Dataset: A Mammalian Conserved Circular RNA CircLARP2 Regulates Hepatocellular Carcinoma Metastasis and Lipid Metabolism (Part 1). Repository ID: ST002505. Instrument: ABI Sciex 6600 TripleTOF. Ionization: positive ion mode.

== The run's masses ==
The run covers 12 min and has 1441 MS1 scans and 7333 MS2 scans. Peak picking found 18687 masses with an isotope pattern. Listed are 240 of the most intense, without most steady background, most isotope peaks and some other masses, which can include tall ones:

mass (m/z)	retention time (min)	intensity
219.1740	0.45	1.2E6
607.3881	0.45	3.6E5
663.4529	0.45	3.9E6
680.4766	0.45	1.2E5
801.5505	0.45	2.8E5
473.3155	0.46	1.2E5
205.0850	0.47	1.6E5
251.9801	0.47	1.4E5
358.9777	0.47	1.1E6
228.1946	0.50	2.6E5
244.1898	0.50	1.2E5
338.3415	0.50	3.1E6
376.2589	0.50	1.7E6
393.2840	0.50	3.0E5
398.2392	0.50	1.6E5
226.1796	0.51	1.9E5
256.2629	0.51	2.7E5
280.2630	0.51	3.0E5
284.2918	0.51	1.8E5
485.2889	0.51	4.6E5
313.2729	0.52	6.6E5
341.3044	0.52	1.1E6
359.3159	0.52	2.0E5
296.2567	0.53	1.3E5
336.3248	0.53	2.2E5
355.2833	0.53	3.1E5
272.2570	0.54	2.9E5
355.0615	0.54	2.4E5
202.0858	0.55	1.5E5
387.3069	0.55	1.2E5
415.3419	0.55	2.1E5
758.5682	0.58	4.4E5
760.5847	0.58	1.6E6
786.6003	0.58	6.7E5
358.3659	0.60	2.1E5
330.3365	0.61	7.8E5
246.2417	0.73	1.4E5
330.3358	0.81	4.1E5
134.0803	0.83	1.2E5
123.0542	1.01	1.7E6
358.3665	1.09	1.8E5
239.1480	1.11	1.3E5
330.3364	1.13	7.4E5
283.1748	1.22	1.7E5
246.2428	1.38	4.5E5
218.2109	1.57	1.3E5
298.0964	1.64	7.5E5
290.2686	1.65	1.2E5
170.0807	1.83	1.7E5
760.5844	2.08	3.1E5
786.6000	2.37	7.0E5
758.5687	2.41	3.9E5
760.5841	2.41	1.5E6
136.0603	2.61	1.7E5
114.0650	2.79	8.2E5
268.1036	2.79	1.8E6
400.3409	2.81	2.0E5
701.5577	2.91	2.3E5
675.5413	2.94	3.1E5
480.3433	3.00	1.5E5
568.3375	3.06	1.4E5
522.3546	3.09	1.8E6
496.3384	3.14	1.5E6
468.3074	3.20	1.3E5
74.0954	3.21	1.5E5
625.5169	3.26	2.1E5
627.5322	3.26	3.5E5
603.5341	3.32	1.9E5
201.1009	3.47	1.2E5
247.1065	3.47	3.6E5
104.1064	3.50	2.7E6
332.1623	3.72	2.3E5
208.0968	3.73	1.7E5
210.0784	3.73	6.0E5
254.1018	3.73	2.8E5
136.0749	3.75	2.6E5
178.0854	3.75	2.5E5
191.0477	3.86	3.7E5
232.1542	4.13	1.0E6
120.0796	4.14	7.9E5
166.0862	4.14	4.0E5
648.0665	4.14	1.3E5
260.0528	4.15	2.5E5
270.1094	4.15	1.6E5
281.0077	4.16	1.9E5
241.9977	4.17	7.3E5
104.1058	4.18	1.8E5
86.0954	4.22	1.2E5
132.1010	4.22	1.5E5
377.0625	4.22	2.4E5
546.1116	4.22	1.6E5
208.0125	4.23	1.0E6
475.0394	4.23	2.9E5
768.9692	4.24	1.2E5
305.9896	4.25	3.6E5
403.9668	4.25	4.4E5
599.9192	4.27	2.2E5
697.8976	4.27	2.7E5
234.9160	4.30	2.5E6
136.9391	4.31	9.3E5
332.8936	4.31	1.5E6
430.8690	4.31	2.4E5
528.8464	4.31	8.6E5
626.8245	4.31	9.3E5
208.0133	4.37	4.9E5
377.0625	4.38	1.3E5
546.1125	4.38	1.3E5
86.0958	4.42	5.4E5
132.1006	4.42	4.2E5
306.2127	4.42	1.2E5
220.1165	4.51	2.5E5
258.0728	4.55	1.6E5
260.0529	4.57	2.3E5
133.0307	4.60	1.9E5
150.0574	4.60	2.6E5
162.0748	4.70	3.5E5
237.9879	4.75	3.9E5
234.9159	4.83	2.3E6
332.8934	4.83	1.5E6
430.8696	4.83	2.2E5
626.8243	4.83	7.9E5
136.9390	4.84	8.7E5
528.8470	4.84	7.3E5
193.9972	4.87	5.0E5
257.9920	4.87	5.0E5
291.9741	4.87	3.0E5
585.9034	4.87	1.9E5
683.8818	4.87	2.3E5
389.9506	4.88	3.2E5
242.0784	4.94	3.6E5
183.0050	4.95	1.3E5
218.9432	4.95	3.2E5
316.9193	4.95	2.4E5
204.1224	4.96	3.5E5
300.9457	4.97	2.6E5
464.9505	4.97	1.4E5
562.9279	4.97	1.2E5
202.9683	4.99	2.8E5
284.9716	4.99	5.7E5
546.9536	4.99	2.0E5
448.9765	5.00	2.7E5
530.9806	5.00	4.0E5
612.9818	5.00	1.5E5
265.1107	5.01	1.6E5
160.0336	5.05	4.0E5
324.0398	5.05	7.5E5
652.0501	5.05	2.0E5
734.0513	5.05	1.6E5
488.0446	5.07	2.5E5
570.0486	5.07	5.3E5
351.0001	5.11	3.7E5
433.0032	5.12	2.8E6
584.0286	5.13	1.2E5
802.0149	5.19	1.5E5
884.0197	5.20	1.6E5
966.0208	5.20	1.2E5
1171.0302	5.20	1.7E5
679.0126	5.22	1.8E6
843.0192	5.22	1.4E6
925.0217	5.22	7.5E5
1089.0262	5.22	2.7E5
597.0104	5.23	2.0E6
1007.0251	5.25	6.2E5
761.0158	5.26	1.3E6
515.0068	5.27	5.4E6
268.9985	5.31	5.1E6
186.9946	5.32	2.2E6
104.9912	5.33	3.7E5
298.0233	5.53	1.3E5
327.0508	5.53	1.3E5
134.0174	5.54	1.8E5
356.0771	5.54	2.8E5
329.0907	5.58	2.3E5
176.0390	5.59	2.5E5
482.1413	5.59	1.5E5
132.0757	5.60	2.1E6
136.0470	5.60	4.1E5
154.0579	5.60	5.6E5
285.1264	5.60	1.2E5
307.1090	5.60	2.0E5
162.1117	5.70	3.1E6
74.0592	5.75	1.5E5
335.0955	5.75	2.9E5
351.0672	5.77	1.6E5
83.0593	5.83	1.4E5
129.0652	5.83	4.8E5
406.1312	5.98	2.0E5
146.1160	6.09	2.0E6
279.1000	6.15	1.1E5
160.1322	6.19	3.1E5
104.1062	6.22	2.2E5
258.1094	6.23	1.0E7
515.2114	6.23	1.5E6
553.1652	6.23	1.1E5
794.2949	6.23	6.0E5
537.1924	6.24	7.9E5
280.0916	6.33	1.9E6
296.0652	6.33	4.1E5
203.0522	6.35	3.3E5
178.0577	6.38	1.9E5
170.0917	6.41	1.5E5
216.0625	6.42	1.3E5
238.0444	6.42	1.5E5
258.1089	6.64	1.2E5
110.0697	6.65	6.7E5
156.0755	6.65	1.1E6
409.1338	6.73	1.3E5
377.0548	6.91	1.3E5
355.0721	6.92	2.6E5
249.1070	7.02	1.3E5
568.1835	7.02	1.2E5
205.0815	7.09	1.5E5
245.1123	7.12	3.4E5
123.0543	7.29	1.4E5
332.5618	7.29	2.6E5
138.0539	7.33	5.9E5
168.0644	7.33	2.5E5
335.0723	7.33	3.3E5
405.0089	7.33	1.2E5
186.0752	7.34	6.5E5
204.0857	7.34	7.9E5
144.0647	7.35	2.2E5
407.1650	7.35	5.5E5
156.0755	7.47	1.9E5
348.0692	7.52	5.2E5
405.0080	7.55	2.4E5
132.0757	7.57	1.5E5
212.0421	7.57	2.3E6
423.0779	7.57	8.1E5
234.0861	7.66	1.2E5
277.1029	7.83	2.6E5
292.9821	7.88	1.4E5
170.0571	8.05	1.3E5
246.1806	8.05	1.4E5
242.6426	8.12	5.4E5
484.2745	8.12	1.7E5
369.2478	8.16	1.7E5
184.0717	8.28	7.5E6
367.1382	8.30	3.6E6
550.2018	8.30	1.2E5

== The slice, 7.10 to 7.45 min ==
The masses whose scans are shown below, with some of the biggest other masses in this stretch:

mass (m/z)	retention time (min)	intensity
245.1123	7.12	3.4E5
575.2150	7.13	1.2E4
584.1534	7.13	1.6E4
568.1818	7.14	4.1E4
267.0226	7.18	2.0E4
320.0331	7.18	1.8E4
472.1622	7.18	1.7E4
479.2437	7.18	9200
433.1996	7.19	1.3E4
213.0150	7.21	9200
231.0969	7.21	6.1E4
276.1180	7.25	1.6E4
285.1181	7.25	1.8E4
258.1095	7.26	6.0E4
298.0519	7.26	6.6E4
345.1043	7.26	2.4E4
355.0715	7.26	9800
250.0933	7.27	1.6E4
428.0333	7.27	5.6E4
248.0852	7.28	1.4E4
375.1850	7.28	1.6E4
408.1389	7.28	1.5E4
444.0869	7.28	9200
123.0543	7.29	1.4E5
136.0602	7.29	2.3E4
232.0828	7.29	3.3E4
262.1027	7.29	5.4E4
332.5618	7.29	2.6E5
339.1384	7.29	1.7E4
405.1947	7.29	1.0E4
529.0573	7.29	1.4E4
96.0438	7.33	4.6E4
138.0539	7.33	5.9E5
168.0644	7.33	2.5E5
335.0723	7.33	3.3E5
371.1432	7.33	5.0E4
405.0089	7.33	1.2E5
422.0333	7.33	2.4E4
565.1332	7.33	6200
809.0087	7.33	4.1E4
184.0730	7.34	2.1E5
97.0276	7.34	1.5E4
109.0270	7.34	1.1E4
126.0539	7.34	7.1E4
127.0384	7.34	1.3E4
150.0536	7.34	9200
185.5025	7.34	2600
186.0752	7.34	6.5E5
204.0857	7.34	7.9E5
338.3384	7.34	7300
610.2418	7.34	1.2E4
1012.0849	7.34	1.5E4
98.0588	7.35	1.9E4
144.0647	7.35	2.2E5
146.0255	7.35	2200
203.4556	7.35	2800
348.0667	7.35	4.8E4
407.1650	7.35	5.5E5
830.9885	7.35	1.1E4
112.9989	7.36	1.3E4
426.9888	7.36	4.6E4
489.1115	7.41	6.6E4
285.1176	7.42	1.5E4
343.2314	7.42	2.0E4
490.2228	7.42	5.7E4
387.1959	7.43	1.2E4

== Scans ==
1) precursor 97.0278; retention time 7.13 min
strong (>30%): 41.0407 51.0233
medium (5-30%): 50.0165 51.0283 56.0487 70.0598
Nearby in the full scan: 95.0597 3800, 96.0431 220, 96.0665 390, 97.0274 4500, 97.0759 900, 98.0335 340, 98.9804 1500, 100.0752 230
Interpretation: Tentative composition C5H5O2+. This scan alone may not settle the call. Much of the strong signal is not assigned to this ion.

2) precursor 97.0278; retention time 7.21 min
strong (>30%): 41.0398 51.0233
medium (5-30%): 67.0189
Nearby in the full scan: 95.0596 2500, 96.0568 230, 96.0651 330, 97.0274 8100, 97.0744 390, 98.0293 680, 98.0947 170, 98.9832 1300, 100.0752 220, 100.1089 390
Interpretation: Tentative composition C5H5O2+. Possibly formed in the source. Estimated probability 0.77.
Peak formulas, by exact mass:
- 67.0189: C4H3O+ (loss of CH2O)
- 51.0233: C4H3+ (loss of CH2O2)
- 41.0398: C3H5+ (loss of C2O2)

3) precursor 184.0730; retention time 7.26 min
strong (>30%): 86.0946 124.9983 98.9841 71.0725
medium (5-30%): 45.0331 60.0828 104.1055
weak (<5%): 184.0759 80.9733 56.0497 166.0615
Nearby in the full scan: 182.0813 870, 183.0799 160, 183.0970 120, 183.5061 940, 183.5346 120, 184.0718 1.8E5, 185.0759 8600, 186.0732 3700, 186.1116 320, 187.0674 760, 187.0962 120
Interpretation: Ion formula C5H15NO4P+; adduct and structure open. Estimated probability 1.00.
Peak formulas, by exact mass:
- 166.0615: C5H13NO3P+ (loss of H2O)
- 124.9983: C2H6O4P+ (loss of C3H9N)
- 104.1055: C5H14NO+ (loss of HPO3)
- 98.9841: H4O4P+ (loss of C5H11N)
- 80.9733: H2O3P+ (loss of C5H13NO)
- 56.0497: C3H6N+
- 45.0331: C2H5O+ (loss of C3H10NO3P)

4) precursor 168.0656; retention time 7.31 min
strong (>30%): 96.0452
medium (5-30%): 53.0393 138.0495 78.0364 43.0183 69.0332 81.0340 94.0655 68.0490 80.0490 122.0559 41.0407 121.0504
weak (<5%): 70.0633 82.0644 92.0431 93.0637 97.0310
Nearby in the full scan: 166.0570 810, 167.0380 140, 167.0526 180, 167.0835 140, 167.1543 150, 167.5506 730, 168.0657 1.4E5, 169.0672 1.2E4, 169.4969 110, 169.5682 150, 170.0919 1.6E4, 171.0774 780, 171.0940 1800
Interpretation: Ion formula C8H10NO3+; adduct and structure open. Estimated probability 0.99.
Peak formulas, by exact mass:
- 96.0452: C5H6NO+ (loss of C3H4O2)
- 94.0655: C6H8N+ (loss of C2H2O3)
- 82.0644: C5H8N+ (loss of C3H2O3)
- 81.0340: C5H5O+ (loss of C3H5NO2)
- 80.0490: C5H6N+ (loss of C3H4O3)
- 69.0332: C4H5O+ (loss of C4H5NO2)
- 68.0490: C4H6N+ (loss of C4H4O3)
- 53.0393: C4H5+ (loss of C4H5NO3)
- 43.0183: C2H3O+ (loss of C6H7NO2)

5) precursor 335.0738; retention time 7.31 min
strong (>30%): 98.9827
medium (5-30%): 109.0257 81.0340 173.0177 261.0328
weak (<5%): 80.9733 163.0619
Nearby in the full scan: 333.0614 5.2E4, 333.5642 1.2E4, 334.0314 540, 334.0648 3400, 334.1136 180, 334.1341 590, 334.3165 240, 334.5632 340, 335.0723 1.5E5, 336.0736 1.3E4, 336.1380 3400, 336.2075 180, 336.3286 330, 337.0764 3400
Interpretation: C9H20O11P+; most likely C9H19O11P as [M+H]+. No structure assigned. Estimated probability 0.99. Class: Glycerophospholipids.
Peak formulas, by exact mass:
- 98.9827: H4O4P+
- 81.0340: C5H5O+
- 80.9733: H2O3P+
Candidates for C9H19O11P [M+H]+, with the chance of each:
- Glycerylphosphoinositol, O=P(O)(OCC(O)CO)OC1C(O)C(O)C(O)C(O)C1O, p=0.39
- O=P(O)(OCC(O)CO)OC1OC(CO)C(O)C(O)C1O, p=0.04
- O=P(O)(OC(CO)CO)OC1C(O)C(O)C(O)C(O)C1O (in silico), p=0.03
- other, p=0.54

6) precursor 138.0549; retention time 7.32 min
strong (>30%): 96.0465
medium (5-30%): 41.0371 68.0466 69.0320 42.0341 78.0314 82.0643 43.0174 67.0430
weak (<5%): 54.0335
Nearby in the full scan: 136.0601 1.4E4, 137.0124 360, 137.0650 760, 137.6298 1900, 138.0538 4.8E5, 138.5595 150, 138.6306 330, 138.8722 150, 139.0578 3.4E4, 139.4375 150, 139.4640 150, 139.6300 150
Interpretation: Ion formula C7H8NO2+; adduct and structure open. Possibly formed in the source. Much of the strong signal is not assigned to this ion.

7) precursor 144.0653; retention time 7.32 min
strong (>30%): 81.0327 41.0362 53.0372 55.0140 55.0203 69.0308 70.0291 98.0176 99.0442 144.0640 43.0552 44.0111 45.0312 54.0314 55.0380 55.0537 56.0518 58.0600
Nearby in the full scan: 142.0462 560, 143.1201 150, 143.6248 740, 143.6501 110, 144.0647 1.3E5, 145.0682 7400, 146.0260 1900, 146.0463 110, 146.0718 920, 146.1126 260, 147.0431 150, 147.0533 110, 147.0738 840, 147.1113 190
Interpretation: Tentative composition C6H10NO3+. Much of the strong signal is not assigned to this ion.

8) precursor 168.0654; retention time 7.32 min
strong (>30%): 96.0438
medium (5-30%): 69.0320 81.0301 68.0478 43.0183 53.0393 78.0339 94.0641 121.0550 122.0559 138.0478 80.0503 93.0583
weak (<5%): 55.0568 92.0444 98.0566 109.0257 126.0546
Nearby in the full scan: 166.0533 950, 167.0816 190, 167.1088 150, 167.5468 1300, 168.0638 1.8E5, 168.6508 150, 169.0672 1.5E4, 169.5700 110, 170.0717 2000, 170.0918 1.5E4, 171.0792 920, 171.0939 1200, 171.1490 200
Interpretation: Ion formula C8H10NO3+; adduct and structure open. Estimated probability 0.99.
Peak formulas, by exact mass:
- 126.0546: C6H8NO2+ (loss of C2H2O)
- 96.0438: C5H6NO+ (loss of C3H4O2)
- 94.0641: C6H8N+ (loss of C2H2O3)
- 80.0503: C5H6N+ (loss of C3H4O3)
- 78.0339: C5H4N+ (loss of C3H6O3)
- 69.0320: C4H5O+ (loss of C4H5NO2)
- 53.0393: C4H5+ (loss of C4H5NO3)
- 43.0183: C2H3O+ (loss of C6H7NO2)

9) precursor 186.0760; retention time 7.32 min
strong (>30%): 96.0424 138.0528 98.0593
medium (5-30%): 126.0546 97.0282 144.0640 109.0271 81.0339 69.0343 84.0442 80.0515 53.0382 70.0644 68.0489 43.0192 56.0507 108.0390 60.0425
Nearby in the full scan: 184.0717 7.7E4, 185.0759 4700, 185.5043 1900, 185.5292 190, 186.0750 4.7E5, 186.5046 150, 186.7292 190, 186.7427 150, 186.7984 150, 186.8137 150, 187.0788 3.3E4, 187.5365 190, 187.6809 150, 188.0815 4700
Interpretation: Ion formula C8H12NO4+; adduct and structure open. Estimated probability 1.00.
Peak formulas, by exact mass:
- 144.0640: C6H10NO3+ (loss of C2H2O)
- 126.0546: C6H8NO2+ (loss of C2H4O2)
- 109.0271: C6H5O2+ (loss of C2H7NO2)
- 98.0593: C5H8NO+ (loss of C3H4O3)
- 97.0282: C5H5O2+ (loss of C3H7NO2)
- 84.0442: C4H6NO+ (loss of C4H6O3)
- 81.0339: C5H5O+ (loss of C3H7NO3)
- 70.0644: C4H8N+ (loss of C4H4O4)
- 69.0343: C4H5O+ (loss of C4H7NO3)
- 68.0489: C4H6N+ (loss of C4H6O4)
- 56.0507: C3H6N+ (loss of C5H6O4)
- 53.0382: C4H5+ (loss of C4H7NO4)
- 43.0192: C2H3O+ (loss of C6H9NO3)

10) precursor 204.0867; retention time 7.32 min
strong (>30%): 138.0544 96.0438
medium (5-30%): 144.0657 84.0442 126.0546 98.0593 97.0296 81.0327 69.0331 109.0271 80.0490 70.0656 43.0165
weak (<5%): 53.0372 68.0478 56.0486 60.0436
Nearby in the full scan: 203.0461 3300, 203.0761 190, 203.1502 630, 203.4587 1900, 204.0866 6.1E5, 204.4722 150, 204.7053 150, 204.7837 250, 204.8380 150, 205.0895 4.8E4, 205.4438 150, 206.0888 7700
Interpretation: Ion formula C8H14NO5+; adduct and structure open. Estimated probability 1.00. Class: Organooxygen compounds.
Peak formulas, by exact mass:
- 144.0657: C6H10NO3+ (loss of C2H4O2)
- 138.0544: C7H8NO2+
- 126.0546: C6H8NO2+ (loss of C2H6O3)
- 109.0271: C6H5O2+
- 98.0593: C5H8NO+ (loss of C3H6O4)
- 97.0296: C5H5O2+ (loss of C3H9NO3)
- 96.0438: C5H6NO+ (loss of C3H8O4)
- 84.0442: C4H6NO+ (loss of C4H8O4)
- 81.0327: C5H5O+ (loss of C3H9NO4)
- 80.0490: C5H6N+ (loss of C3H8O5)
- 70.0656: C4H8N+ (loss of C4H6O5)
- 69.0331: C4H5O+ (loss of C4H9NO4)
- 60.0436: C2H6NO+ (loss of C6H8O4)
- 56.0486: C3H6N+ (loss of C5H8O5)
- 53.0372: C4H5+ (loss of C4H9NO5)
- 43.0165: C2H3O+ (loss of C6H11NO4)

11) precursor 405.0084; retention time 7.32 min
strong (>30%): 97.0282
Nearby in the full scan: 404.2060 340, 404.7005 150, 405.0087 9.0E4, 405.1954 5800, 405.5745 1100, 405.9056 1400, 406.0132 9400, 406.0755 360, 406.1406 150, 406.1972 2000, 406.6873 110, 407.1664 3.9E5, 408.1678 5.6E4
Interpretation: Neutral formula C9H14N2O12P2 ([M+H]+); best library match Uridine 5'-diphosphate, SMILES O=c1ccn(C2OC(COP(=O)(O)OP(=O)(O)O)C(O)C2O)c(=O)[nH]1. Class: Nucleosides, nucleotides, and analogues > Pyrimidine nucleotides.
Peak formulas, by exact mass:
- 97.0282: C5H5O2+

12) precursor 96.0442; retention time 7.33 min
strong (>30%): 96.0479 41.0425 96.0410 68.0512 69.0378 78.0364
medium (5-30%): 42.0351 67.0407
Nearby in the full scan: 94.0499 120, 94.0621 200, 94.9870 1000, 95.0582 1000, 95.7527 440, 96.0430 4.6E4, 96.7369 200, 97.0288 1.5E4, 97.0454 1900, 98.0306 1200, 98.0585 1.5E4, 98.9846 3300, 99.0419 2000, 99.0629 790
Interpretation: Comes out with scan 4, whose fragments include this mass, so it may be a piece broken off in the ion source. Going by this scan only: Ion formula C5H6NO+; adduct and structure open. Possibly formed in the source.

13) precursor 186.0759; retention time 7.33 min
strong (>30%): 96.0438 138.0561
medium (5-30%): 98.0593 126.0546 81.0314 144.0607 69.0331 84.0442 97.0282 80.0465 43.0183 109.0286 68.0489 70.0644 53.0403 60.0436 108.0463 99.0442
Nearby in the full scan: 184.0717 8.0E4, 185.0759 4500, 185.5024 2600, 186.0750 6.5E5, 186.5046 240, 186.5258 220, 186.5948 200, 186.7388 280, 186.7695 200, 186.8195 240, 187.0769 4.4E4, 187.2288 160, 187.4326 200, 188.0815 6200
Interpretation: Appears at about the same time as scan 10, and together they fit one molecule, C8H13NO5, as [M+H]+ there and [M+H-H2O]+ here. The ion is then C8H12NO4+.
Peak formulas, by exact mass:
- 138.0561: C7H8NO2+ (loss of CH4O2)
- 126.0546: C6H8NO2+ (loss of C2H4O2)
- 109.0286: C6H5O2+ (loss of C2H7NO2)
- 99.0442: C5H7O2+ (loss of C3H5NO2)
- 98.0593: C5H8NO+ (loss of C3H4O3)
- 97.0282: C5H5O2+ (loss of C3H7NO2)
- 96.0438: C5H6NO+ (loss of C3H6O3)
- 84.0442: C4H6NO+ (loss of C4H6O3)
- 70.0644: C4H8N+ (loss of C4H4O4)
- 69.0331: C4H5O+ (loss of C4H7NO3)
- 68.0489: C4H6N+ (loss of C4H6O4)
- 60.0436: C2H6NO+ (loss of C6H6O3)
- 43.0183: C2H3O+ (loss of C6H9NO3)

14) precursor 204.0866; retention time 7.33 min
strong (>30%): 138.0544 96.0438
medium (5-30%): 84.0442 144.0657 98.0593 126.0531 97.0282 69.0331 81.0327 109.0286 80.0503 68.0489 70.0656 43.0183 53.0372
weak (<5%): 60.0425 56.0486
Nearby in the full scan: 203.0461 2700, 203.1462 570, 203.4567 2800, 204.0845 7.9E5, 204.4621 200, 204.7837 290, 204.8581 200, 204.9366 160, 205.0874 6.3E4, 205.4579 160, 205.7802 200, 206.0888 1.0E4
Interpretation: Ion formula C8H14NO5+; adduct and structure open. Estimated probability 1.00. Class: Organooxygen compounds.
Peak formulas, by exact mass:
- 144.0657: C6H10NO3+ (loss of C2H4O2)
- 138.0544: C7H8NO2+
- 109.0286: C6H5O2+
- 98.0593: C5H8NO+ (loss of C3H6O4)
- 97.0282: C5H5O2+ (loss of C3H9NO3)
- 96.0438: C5H6NO+ (loss of C3H8O4)
- 84.0442: C4H6NO+ (loss of C4H8O4)
- 81.0327: C5H5O+ (loss of C3H9NO4)
- 80.0503: C5H6N+ (loss of C3H8O5)
- 70.0656: C4H8N+ (loss of C4H6O5)
- 69.0331: C4H5O+ (loss of C4H9NO4)
- 68.0489: C4H6N+ (loss of C4H8O5)
- 56.0486: C3H6N+ (loss of C5H8O5)
- 53.0372: C4H5+ (loss of C4H9NO5)
- 43.0183: C2H3O+ (loss of C6H11NO4)

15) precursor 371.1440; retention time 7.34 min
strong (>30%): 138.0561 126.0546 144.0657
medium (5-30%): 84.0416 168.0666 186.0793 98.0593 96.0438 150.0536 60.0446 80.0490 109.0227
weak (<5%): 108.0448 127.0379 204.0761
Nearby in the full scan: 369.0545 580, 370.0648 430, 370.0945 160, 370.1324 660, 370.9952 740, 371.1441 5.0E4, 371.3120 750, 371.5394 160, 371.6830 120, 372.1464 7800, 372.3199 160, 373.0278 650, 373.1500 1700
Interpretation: C16H23N2O8+; most likely C16H22N2O8 as [M+H]+. No structure assigned. Estimated probability 0.78.
Peak formulas, by exact mass:
- 168.0666: C8H10NO3+
- 150.0536: C8H8NO2+
- 144.0657: C6H10NO3+
- 138.0561: C7H8NO2+
- 127.0379: C6H7O3+
- 126.0546: C6H8NO2+
- 108.0448: C6H6NO+
- 98.0593: C5H8NO+
- 96.0438: C5H6NO+
- 80.0490: C5H6N+
- 60.0446: C2H6NO+

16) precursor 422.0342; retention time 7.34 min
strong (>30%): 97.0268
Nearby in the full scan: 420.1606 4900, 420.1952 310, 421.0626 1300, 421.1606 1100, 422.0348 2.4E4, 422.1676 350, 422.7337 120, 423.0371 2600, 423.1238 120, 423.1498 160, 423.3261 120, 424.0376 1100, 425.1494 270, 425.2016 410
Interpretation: Comes out with scan 11, and together they fit one molecule, C9H14N2O12P2, as [M+H]+ there and [M+NH4]+ here. Likely Uridine 5'-diphosphate, O=c1ccn(C2OC(COP(=O)(O)OP(=O)(O)O)C(O)C2O)c(=O)[nH]1 (C9H14N2O12P2, [M+NH4]+). Estimated probability 0.88. Class: Pyrimidine nucleotides.
Candidates for C9H14N2O12P2 [M+NH4]+, with the chance of each:
- Uridine 5'-diphosphate, O=c1ccn(C2OC(COP(=O)(O)OP(=O)(O)O)C(O)C2O)c(=O)[nH]1, p=0.88
- other, p=0.12

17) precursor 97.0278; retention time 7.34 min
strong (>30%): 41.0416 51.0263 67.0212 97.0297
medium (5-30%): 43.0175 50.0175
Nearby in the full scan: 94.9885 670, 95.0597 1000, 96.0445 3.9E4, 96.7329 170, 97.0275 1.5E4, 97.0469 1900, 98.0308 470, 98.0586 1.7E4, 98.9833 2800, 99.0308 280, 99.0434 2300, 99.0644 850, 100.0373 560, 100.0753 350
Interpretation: Comes out with scan 11, which has this ion among its fragments, so it may be a piece formed before the scan. From this scan alone: Tentative composition C5H5O2+.

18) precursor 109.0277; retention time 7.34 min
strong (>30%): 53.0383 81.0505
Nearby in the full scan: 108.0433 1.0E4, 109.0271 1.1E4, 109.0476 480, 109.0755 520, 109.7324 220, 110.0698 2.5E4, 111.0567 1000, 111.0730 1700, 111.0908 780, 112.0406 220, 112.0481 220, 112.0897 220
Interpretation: Elutes with scan 7, and together they fit one molecule, C6H6O3, as [M+NH4]+ there and [M+H-H2O]+ here. So this ion is probably C6H5O2+.
Peak formulas, by exact mass:
- 53.0383: C4H5+ (loss of C2O2)

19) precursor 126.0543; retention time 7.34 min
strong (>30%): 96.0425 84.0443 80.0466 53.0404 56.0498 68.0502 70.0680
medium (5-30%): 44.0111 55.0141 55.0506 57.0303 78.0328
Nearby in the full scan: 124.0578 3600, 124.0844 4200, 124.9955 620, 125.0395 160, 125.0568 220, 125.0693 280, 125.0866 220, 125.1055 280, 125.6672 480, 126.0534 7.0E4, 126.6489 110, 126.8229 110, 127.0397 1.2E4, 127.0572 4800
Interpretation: Comes out with scan 15, whose fragments include this mass, so it may be a piece formed before the scan. From this scan alone: Tentative composition C6H8NO2+.

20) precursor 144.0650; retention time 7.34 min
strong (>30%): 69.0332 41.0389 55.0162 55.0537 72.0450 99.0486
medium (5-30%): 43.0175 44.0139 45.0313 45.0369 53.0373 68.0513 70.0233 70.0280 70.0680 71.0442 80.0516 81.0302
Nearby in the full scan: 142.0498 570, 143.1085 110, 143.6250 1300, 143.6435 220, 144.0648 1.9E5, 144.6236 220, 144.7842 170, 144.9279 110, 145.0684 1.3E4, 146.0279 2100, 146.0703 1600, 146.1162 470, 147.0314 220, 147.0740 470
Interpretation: Appears at about the same time as scan 9, whose fragments include this mass, so it may be a piece formed before the scan. Without that clue: Ion formula C6H10NO3+; adduct and structure open. This scan alone may not settle the call.

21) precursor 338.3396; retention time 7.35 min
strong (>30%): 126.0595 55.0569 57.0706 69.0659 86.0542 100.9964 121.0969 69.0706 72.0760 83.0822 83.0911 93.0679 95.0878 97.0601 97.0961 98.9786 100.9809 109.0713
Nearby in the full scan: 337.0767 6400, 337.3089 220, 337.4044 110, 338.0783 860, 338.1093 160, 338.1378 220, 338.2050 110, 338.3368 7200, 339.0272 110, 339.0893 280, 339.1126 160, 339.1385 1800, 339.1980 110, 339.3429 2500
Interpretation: Tentative composition C22H44NO+. The call may need more than this one scan. Much of the strong signal is not assigned to this ion.

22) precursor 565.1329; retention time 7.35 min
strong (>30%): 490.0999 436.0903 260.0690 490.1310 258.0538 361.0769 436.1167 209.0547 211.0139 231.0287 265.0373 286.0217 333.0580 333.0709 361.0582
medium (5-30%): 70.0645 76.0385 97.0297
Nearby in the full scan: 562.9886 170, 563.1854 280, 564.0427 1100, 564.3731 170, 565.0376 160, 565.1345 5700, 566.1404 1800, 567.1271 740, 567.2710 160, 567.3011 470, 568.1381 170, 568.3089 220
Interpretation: Neutral losses: C2H5NO2 to 490.0999, C5H7NO3 to 436.0903. Fragments with one fitting formula: 97.0297 C5H5O2+, 76.0385 C2H6NO2+, 70.0645 C4H8N+. Commonly read as 70.0645 (proline immonium), though other structures fit. No confident formula. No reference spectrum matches.

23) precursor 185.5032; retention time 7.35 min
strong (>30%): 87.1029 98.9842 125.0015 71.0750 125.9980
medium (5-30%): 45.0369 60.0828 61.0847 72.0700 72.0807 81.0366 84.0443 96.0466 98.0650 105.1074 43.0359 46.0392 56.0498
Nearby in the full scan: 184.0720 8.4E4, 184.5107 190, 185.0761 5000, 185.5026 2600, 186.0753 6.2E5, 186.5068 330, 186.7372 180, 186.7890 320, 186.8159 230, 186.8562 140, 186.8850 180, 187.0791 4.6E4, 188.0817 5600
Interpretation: No confident formula. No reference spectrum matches. The spectrum may be mixed.

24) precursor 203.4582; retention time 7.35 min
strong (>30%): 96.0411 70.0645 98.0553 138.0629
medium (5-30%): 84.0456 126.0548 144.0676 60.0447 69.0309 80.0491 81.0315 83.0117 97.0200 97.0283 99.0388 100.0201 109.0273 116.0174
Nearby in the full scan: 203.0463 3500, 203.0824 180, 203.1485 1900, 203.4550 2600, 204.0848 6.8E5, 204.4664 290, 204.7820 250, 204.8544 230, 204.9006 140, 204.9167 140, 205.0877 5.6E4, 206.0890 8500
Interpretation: No confident formula. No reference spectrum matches.

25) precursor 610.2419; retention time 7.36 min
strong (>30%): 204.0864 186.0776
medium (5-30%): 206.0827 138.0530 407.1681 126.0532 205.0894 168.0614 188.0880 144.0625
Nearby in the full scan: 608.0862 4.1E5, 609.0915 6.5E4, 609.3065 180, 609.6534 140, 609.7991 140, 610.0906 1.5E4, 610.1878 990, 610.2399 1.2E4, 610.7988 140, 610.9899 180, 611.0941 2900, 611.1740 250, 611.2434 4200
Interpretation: Tentative composition C24H40N3O15+. Estimated probability 0.78. Class: Organooxygen compounds. The spectrum may be mixed.
Peak formulas, by exact mass:
- 206.0827: C11H12NO3+
- 204.0864: C8H14NO5+
- 168.0614: C3H10N3O5+
Candidates, with the chance of each:
- CC(=O)NC1C(OC2C(CO)OC(OC3C4COC(O4)C(NC(C)=O)C3O)C(NC(C)=O)C2O)OC(CO)C(O)C1O as [M+H]+, p=0.28
- CC(=O)NC1C2OCC3OC(OCC4OC(OCC(O2)C(O)C1O)C(NC(C)=O)C(O)C4O)C(NC(C)=O)C(O)C3O as [M+H]+, p=0.11
- Triacetylchitotriose, CC(=O)NC1C(O)OC(CO)C(OC2OC(CO)C(OC3OC(CO)C(O)C(O)C3NC(C)=O)C(O)C2NC(C)=O)C1O as [M+H-H2O]+, p=0.03
- other, p=0.58

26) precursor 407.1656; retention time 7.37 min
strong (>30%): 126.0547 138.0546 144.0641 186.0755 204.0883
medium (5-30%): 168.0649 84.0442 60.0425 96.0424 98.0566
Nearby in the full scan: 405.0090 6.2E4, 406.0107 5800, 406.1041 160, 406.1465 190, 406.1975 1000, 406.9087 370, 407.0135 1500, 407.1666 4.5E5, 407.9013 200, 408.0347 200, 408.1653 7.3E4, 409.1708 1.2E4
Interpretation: Appears at about the same time as scan 10, and together they fit one molecule, C8H13NO5, as [M+H]+ there and [2M+H]+ here. That would make the ion C16H27N2O10+.
Peak formulas, by exact mass:
- 186.0755: C8H12NO4+
- 168.0649: C8H10NO3+
- 144.0641: C6H10NO3+
- 138.0546: C7H8NO2+
- 126.0547: C6H8NO2+
- 84.0442: C4H6NO+

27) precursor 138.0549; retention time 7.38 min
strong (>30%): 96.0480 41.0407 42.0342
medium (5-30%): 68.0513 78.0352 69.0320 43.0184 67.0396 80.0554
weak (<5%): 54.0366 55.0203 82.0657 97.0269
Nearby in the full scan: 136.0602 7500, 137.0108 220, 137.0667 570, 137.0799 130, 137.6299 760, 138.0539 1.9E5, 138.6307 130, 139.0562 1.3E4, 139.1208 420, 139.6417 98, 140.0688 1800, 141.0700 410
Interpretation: Elutes with scan 10, which has this ion among its fragments, so it may be a piece broken off in the ion source. Going by this scan only: Ion formula C7H8NO2+; adduct and structure open. This scan alone may not settle the call. Much of the strong signal is not assigned to this ion.

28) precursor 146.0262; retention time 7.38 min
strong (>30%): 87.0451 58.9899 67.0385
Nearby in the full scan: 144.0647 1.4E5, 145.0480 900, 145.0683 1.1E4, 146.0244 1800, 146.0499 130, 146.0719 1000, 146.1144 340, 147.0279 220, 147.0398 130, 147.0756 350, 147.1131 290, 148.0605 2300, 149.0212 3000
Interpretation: Ion formula C5H8NO2S+; adduct and structure open. Possibly formed in the source. Estimated probability 0.96.
Peak formulas, by exact mass:
- 87.0451: C4H7O2+ (loss of CHNS)

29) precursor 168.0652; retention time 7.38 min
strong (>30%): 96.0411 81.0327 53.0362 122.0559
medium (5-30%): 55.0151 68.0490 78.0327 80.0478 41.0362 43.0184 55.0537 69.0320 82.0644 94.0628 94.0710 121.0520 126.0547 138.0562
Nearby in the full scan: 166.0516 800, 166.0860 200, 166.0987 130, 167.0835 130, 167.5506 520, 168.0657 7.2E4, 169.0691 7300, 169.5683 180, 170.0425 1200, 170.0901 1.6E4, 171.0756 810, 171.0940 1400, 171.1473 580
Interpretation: Ion formula C8H10NO3+; adduct and structure open.

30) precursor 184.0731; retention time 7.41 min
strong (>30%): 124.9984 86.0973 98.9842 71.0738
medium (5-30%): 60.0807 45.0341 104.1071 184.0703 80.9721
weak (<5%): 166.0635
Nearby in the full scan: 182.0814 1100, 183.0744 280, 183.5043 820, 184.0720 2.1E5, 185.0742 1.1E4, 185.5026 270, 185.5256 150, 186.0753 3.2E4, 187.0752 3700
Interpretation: Ion formula C5H15NO4P+; adduct and structure open. Estimated probability 1.00.
Peak formulas, by exact mass:
- 166.0635: C5H13NO3P+ (loss of H2O)
- 124.9984: C2H6O4P+ (loss of C3H9N)
- 104.1071: C5H14NO+ (loss of HPO3)
- 98.9842: H4O4P+ (loss of C5H11N)
- 86.0973: C5H12N+ (loss of H3PO4)
- 80.9721: H2O3P+ (loss of C5H13NO)
- 60.0807: C3H10N+ (loss of C2H5O4P)
- 45.0341: C2H5O+ (loss of C3H10NO3P)

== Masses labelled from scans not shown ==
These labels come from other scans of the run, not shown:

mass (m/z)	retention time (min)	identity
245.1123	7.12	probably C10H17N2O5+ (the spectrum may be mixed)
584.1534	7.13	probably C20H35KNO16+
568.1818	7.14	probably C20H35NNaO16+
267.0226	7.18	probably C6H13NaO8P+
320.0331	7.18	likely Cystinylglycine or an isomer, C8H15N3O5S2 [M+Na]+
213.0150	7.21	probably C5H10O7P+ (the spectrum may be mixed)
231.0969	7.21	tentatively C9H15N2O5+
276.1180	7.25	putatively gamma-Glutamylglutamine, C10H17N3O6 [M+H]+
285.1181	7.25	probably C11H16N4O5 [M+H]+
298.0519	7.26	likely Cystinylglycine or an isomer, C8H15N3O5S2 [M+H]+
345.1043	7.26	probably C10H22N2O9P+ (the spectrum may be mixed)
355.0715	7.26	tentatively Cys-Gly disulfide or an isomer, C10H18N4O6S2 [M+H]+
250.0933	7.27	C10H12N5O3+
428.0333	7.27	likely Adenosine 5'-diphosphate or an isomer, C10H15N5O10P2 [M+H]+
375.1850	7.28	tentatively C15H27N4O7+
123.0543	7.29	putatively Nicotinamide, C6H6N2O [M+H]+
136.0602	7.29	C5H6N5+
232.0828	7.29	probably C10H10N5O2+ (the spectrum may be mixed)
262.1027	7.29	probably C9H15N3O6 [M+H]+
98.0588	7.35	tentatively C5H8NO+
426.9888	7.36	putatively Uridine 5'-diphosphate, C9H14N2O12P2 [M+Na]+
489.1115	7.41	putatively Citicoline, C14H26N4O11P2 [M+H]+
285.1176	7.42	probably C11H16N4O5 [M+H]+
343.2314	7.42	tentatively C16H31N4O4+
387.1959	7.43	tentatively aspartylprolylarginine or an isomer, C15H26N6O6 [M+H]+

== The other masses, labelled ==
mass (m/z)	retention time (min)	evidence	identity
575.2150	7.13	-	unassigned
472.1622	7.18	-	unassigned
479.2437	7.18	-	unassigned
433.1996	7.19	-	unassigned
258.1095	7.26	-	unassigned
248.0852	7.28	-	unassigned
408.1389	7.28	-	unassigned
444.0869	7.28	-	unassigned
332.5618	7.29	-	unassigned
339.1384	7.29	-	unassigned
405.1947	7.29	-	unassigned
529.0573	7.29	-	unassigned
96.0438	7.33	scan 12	probably C5H6NO+
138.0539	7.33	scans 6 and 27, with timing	C7H8NO2+, probably an in-source fragment of the molecule that gives 407.1650 (C16H27N2O10+)
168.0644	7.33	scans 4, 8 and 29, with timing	C8H10NO3+, probably an in-source fragment of the molecule that gives 407.1650 (C16H27N2O10+)
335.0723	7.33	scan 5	probably C9H19O11P [M+H]+
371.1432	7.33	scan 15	probably C16H22N2O8 [M+H]+
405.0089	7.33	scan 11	putatively Uridine 5'-diphosphate, C9H14N2O12P2 [M+H]+
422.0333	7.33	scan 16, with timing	probably [M+NH4]+ of the molecule that gives 405.0089 (putatively Uridine 5'-diphosphate)
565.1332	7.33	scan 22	unassigned
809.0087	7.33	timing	probably [2M+H]+ of the molecule that gives 405.0089 (putatively Uridine 5'-diphosphate)
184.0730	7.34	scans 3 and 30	C5H15NO4P+
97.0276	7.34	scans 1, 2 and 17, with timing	C5H5O2+, probably an in-source fragment of the molecule that gives 405.0089 (putatively Uridine 5'-diphosphate)
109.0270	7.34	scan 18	probably C6H5O2+
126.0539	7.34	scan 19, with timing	C6H8NO2+, probably an in-source fragment of the molecule that gives 407.1650 (C16H27N2O10+)
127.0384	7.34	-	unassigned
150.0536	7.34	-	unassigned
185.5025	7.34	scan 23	unassigned
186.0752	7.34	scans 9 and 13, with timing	C8H12NO4+, probably an in-source fragment of the molecule that gives 407.1650 (C16H27N2O10+)
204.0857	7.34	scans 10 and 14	C8H14NO5+
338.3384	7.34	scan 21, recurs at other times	tentatively C22H44NO+ (the spectrum may be mixed) (perhaps background, or a peak's tail)
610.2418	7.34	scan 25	tentatively C24H40N3O15+ (the spectrum may be mixed)
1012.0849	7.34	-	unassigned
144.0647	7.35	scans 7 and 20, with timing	C6H10NO3+, probably an in-source fragment of the molecule that gives 407.1650 (C16H27N2O10+)
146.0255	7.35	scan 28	probably C5H8NO2S+
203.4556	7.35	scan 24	unassigned
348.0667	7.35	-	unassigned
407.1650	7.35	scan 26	C16H27N2O10+
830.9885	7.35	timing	probably [2M+Na]+ of the molecule that gives 405.0089 (putatively Uridine 5'-diphosphate)
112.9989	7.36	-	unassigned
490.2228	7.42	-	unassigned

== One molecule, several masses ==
- At 7.33 min, 5 masses probably come from one molecule, putatively Uridine 5'-diphosphate (C9H14N2O12P2): 405.0089 [M+H]+, 422.0333 [M+NH4]+, 809.0087 [2M+H]+, 830.9885 [2M+Na]+ and 97.0276 fragment.